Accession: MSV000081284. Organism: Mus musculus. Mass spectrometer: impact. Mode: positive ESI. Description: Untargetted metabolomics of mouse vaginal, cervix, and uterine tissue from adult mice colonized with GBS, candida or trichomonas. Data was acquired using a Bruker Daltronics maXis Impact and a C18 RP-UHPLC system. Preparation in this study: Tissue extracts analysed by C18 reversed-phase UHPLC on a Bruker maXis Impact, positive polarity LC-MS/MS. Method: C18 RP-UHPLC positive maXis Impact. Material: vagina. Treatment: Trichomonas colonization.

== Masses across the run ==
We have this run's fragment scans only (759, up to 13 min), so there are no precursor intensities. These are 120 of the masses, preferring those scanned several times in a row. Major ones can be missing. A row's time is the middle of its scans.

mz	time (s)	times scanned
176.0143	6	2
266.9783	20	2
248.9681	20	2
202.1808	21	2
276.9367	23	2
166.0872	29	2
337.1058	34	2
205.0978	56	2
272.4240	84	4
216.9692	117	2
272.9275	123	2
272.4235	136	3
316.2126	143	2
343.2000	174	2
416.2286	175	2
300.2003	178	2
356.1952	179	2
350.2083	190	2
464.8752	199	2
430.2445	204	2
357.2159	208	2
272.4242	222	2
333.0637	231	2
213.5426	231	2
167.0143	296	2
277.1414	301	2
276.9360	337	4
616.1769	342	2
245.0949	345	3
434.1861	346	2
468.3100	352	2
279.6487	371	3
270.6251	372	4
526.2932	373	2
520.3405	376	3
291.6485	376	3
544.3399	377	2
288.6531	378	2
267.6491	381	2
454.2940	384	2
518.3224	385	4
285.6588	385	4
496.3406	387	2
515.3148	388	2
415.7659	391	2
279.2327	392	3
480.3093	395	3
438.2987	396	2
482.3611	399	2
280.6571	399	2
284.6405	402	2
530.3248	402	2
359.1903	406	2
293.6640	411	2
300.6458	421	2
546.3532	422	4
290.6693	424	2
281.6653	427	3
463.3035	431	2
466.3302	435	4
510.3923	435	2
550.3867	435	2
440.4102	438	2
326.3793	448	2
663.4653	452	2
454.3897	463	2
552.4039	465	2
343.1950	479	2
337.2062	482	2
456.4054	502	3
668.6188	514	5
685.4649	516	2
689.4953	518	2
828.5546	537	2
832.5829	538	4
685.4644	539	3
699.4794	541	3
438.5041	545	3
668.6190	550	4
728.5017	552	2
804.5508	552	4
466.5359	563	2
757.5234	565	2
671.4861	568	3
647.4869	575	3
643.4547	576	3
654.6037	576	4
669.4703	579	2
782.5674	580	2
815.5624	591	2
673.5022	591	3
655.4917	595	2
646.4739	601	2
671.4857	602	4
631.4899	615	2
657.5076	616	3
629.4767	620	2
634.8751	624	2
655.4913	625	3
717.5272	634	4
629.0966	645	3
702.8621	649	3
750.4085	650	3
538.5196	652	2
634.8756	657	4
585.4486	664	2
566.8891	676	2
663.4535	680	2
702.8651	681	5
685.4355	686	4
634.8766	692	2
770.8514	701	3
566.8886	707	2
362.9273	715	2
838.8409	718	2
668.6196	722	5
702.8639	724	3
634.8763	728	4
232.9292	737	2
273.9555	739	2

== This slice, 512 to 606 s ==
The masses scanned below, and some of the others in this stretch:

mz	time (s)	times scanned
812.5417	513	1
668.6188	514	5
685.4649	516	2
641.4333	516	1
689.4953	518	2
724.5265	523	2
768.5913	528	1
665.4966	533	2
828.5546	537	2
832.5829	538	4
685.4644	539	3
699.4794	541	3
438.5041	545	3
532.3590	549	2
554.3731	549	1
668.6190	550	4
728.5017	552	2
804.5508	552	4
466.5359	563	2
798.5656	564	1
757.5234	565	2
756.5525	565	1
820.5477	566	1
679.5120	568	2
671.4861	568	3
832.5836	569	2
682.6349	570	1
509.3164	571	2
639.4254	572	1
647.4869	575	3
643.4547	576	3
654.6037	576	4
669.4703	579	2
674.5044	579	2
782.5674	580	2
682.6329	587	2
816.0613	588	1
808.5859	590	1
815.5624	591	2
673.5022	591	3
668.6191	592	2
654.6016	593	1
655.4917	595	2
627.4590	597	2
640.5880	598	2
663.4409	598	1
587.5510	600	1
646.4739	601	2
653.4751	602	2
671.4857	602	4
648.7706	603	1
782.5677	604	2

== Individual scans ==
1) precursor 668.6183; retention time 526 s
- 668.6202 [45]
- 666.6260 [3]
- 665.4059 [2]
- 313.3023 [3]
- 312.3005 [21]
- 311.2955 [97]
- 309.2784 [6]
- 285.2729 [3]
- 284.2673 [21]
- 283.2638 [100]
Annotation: Candidate ion formulas, none certain: C41H82NO5+, score 0.69. Assuming C41H82NO5+: fragments: 311.2955 C20H39O2+, 283.2638 C18H35O2+. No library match.

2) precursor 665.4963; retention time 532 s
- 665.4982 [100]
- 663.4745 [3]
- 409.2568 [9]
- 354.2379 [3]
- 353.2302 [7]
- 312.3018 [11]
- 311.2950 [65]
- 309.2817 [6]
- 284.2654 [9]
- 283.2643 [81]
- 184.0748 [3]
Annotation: Best ion formula, uncertain: C37H70NaO8+.
Peaks:
  665.4982 C37H70NaO8+ precursor
  409.2568 C21H38NaO6+
  353.2302 C18H34NaO5+
  311.2950 C20H39O2+
  309.2817 C20H37O2+
  283.2643 C18H35O2+

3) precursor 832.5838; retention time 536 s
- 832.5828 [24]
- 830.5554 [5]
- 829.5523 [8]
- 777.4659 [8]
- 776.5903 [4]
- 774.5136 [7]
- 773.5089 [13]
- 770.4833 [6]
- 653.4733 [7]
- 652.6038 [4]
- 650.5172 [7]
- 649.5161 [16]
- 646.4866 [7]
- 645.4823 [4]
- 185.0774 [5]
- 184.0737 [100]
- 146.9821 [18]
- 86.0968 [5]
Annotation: Best ion formula, uncertain: C46H84NNaO8P+. Estimated probability 0.61. Class: Glycerophospholipids.
Peaks:
  832.5828 C46H84NNaO8P+ precursor
  646.4866 C35H69NO7P+
  146.9821 C2H5NaO4P+
  86.0968 C5H12N+

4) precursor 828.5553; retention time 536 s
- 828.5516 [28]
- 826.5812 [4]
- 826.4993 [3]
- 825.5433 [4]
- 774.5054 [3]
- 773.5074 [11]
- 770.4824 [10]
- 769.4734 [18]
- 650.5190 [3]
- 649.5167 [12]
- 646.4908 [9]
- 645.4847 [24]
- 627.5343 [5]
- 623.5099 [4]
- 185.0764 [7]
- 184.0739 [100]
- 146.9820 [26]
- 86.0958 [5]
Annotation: Best ion formula, uncertain: C46H80NNaO8P+. Estimated probability 0.63. Class: Glycerophospholipids.
Peaks:
  828.5516 C46H80NNaO8P+ precursor
  627.5343 C39H72NaO4+
  146.9820 C2H5NaO4P+
  86.0958 C5H12N+

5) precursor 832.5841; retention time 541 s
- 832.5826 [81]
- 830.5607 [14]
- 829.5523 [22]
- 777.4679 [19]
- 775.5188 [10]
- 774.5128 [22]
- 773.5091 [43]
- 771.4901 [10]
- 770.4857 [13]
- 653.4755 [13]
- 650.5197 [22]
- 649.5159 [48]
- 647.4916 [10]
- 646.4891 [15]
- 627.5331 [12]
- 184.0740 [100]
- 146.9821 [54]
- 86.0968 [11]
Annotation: Best ion formula, uncertain: C46H84NNaO8P+. Estimated probability 0.61. Class: Glycerophospholipids.
Peaks:
  832.5826 C46H84NNaO8P+ precursor
  773.5091 C43H75NaO8P+ loss of C3H9N
  627.5331 C39H72NaO4+
  146.9821 C2H5NaO4P+
  86.0968 C5H12N+

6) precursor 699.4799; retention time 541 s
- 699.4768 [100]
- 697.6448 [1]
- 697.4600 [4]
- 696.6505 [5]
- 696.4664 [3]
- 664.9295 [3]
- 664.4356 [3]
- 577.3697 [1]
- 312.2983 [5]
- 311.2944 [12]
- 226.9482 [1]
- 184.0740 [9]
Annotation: A weak lead: PC 30:4, C38H68NO8P, [M+H]+. What was isolated is the M+1 isotope of that ion. Estimated probability 0.60.

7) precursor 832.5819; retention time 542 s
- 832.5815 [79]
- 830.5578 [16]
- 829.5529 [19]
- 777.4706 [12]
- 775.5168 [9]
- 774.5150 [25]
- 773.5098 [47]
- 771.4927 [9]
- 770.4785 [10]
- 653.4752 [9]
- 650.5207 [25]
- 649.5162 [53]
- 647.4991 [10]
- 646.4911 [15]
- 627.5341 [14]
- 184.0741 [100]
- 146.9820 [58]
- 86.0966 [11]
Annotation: Best ion formula, uncertain: C46H84NNaO8P+. Estimated probability 0.61. Class: Glycerophospholipids.
Peaks:
  832.5815 C46H84NNaO8P+ precursor
  773.5098 C43H75NaO8P+ loss of C3H9N
  627.5341 C39H72NaO4+
  146.9820 C2H5NaO4P+
  86.0966 C5H12N+

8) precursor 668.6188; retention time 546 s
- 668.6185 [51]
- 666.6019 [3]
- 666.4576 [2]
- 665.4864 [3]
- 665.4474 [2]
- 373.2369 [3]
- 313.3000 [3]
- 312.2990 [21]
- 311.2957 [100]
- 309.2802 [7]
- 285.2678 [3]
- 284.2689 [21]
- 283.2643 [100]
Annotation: Best ion formula, uncertain: C41H82NO5+.
Peaks:
  668.6185 C41H82NO5+ precursor
  311.2957 C20H39O2+
  309.2802 C20H37O2+
  283.2643 C18H35O2+

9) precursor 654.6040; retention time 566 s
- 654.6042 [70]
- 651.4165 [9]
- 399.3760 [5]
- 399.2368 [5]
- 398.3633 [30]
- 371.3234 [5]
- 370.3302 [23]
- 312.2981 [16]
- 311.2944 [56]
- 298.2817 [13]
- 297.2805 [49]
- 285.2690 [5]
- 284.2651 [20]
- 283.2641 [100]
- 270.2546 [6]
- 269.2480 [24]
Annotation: Best ion formula, uncertain: C40H80NO5+. Estimated probability 0.75.
Peaks:
  654.6042 C40H80NO5+ precursor
  398.3633 C24H48NO3+
  311.2944 C20H39O2+
  297.2805 C19H37O2+
  283.2641 C18H35O2+
  269.2480 C17H33O2+

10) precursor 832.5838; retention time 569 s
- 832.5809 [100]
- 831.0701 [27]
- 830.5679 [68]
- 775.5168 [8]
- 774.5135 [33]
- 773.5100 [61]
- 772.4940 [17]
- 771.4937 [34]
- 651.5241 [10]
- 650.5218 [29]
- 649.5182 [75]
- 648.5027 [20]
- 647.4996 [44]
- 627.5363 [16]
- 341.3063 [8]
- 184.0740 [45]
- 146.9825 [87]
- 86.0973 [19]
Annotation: Losses from the precursor: C3H9N to 773.5100. Formula: undetermined. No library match.

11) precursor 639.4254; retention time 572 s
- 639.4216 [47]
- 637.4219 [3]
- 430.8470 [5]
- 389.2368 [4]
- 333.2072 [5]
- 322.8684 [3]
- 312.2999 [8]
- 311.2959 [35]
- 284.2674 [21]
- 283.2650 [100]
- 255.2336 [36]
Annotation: Candidate ion formulas, none certain: C39H59O7+, score 0.38. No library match.

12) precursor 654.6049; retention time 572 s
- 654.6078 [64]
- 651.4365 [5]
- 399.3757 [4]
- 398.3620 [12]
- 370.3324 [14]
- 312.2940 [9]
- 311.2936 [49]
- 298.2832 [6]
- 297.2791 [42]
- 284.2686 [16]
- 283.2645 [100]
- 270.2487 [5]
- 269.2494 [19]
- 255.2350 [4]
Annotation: Best ion formula, uncertain: C40H80NO5+.
Peaks:
  654.6078 C40H80NO5+ precursor
  370.3324 C22H44NO3+
  297.2791 C19H37O2+
  283.2645 C18H35O2+
  269.2494 C17H33O2+

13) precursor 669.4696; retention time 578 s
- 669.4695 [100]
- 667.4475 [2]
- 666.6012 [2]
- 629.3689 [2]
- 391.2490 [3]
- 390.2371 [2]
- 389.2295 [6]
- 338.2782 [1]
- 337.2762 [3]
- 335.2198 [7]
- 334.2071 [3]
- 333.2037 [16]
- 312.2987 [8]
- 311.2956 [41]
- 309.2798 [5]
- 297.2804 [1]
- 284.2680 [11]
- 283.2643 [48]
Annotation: Candidate ion formulas, none certain: C36H65N2O9+, score 0.31. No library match.

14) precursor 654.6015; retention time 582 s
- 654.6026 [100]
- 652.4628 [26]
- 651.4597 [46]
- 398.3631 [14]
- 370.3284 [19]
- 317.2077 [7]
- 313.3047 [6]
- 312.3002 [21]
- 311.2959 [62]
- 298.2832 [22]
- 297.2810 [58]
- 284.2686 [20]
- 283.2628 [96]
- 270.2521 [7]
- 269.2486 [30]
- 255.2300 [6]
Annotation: Best ion formula, uncertain: C40H80NO5+. This scan alone may not settle the call.

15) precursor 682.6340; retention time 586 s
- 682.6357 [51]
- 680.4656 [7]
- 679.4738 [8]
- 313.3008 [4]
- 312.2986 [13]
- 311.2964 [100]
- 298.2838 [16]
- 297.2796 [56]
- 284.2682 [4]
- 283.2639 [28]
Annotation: Best ion formula, uncertain: C42H84NO5+. Estimated probability 0.64.
Peaks:
  682.6357 C42H84NO5+ precursor
  311.2964 C20H39O2+
  297.2796 C19H37O2+
  283.2639 C18H35O2+

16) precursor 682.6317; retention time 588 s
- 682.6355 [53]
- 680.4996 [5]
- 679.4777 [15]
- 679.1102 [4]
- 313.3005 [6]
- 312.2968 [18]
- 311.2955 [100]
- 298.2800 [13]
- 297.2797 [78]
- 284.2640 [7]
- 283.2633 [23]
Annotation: Best ion formula, uncertain: C42H84NO5+. Estimated probability 0.64.
Peaks:
  682.6355 C42H84NO5+ precursor
  311.2955 C20H39O2+
  297.2797 C19H37O2+
  283.2633 C18H35O2+

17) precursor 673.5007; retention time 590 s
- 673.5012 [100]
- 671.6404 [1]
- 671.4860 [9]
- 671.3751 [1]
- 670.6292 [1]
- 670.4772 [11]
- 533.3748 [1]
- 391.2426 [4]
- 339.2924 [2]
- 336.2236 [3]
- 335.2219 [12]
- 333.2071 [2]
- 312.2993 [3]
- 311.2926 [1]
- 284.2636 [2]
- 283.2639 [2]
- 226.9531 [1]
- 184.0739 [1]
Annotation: Best ion formula, uncertain: C39H70NaO7+. This scan alone may not settle the call.

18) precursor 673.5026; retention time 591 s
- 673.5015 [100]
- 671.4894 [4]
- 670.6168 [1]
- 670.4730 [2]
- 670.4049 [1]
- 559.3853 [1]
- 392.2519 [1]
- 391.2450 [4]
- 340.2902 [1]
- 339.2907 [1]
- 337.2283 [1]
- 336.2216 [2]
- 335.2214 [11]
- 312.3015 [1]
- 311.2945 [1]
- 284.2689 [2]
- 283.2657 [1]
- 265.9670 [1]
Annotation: Best ion formula, uncertain: C39H70NaO7+. This scan alone may not settle the call.

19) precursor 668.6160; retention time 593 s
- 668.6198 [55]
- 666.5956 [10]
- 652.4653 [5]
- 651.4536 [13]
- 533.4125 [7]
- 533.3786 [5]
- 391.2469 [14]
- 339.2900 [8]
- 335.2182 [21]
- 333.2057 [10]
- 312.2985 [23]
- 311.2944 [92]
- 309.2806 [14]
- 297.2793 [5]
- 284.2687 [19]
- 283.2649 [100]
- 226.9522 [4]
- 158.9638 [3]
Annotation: Best ion formula, uncertain: C41H82NO5+.
Peaks:
  668.6198 C41H82NO5+ precursor
  339.2900 C21H39O3+
  311.2944 C20H39O2+
  309.2806 C20H37O2+
  297.2793 C19H37O2+
  283.2649 C18H35O2+

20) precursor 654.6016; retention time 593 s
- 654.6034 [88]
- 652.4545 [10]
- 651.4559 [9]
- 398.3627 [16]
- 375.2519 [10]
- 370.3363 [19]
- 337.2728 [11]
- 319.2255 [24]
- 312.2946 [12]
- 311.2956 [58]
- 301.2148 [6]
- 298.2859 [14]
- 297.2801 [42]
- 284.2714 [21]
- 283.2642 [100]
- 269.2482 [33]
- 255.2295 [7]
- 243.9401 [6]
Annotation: Best ion formula, uncertain: C40H80NO5+.
Peaks:
  654.6034 C40H80NO5+ precursor
  311.2956 C20H39O2+
  297.2801 C19H37O2+
  283.2642 C18H35O2+
  269.2482 C17H33O2+

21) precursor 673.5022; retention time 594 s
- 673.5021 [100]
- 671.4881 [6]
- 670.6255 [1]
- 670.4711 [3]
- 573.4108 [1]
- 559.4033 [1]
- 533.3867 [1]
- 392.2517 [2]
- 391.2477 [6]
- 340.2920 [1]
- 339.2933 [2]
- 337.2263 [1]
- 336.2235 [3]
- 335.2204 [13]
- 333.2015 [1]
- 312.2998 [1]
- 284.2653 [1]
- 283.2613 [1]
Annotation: Ion C39H70NaO7+, likely [M+Na]+ of C39H70O7; structure open. This scan alone may not settle the call. Estimated probability 0.73.
Peaks:
  673.5021 C39H70NaO7+ precursor
  533.3867 C32H53O6+
  391.2477 C21H36NaO5+
  335.2204 C18H32NaO4+

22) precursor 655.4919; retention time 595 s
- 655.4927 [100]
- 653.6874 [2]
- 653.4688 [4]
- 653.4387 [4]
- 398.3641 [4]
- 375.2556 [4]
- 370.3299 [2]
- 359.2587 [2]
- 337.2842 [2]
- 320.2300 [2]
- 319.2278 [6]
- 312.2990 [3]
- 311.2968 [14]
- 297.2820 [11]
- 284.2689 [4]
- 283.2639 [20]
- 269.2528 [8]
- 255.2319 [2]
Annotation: Ion C39H68NaO6+, likely [M+Na]+ of C39H68O6; structure open. This scan alone may not settle the call. Estimated probability 0.70.
Peaks:
  655.4927 C39H68NaO6+ precursor
  375.2556 C23H35O4+
  319.2278 C20H31O3+
  311.2968 C20H39O2+
  283.2639 C18H35O2+
  255.2319 C16H31O2+

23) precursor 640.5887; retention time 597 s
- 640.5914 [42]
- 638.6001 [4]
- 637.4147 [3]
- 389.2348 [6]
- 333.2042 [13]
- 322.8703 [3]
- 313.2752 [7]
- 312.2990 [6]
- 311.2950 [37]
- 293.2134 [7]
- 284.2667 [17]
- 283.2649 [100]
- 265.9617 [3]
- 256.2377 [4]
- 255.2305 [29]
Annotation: Best ion formula, uncertain: C39H78NO5+.
Peaks:
  640.5914 C39H78NO5+ precursor
  313.2752 C19H37O3+
  311.2950 C20H39O2+
  293.2134 C18H29O3+
  283.2649 C18H35O2+

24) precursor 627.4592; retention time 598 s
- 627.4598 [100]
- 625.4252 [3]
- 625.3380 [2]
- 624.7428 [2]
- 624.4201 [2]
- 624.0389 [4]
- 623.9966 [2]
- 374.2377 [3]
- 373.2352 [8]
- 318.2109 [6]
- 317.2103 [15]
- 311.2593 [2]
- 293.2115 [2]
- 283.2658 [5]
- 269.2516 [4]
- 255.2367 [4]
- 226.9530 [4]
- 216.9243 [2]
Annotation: Best ion formula, uncertain: C37H64NaO6+.

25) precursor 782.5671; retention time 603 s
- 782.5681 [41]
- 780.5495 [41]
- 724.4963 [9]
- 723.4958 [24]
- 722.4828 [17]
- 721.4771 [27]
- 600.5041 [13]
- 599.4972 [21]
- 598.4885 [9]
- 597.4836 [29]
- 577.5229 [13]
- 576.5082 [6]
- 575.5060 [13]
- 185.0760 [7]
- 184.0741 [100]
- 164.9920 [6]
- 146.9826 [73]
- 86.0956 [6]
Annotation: Best ion formula, uncertain: C42H82NNaO8P+. Estimated probability 0.86. Class: Glycerophospholipids.
Peaks:
  782.5681 C42H82NNaO8P+ precursor
  723.4958 C39H73NaO8P+ loss of C3H9N
  577.5229 C37H69O4+
  146.9826 C2H5NaO4P+

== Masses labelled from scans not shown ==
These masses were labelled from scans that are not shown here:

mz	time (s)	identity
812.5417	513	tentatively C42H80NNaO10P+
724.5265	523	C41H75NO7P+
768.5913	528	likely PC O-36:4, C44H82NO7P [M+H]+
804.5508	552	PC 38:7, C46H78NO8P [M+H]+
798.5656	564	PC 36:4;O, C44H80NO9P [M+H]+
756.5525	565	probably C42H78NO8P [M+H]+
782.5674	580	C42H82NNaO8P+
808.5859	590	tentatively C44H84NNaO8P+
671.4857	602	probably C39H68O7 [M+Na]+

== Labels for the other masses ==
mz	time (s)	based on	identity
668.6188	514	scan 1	unassigned
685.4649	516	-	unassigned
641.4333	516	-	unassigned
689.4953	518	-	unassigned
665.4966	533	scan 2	tentatively C37H70NaO8+
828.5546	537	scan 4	tentatively C46H80NNaO8P+
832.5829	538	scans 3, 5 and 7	tentatively C46H84NNaO8P+
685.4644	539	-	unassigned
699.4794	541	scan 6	perhaps an isotope peak of C38H69NO8P+
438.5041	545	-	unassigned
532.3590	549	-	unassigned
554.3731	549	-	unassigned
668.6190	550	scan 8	tentatively C41H82NO5+
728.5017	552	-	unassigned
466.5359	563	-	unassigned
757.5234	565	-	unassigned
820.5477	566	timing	probably [M+Na]+ of the molecule that gives 798.5656 (PC 36:4;O)
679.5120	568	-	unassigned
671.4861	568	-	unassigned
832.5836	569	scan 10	unassigned
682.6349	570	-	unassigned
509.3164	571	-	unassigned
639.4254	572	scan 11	unassigned
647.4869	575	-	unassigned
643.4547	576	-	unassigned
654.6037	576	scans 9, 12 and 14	tentatively C40H80NO5+
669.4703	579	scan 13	unassigned
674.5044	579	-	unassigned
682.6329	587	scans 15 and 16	tentatively C42H84NO5+
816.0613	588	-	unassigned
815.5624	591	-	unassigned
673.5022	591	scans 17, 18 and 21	probably C39H70O7 [M+Na]+
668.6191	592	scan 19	tentatively C41H82NO5+
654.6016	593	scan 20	tentatively C40H80NO5+
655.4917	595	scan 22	probably C39H68O6 [M+Na]+
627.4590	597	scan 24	tentatively C37H64NaO6+
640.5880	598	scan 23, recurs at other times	tentatively C39H78NO5+ (perhaps background, or a peak's tail)
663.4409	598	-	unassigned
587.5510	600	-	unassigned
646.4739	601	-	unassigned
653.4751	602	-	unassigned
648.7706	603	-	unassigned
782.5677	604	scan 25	tentatively C42H82NNaO8P+

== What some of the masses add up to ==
- At 564 s, 2 masses probably come from one molecule, PC 36:4;O (C44H80NO9P): 798.5656 [M+H]+ and 820.5477 [M+Na]+.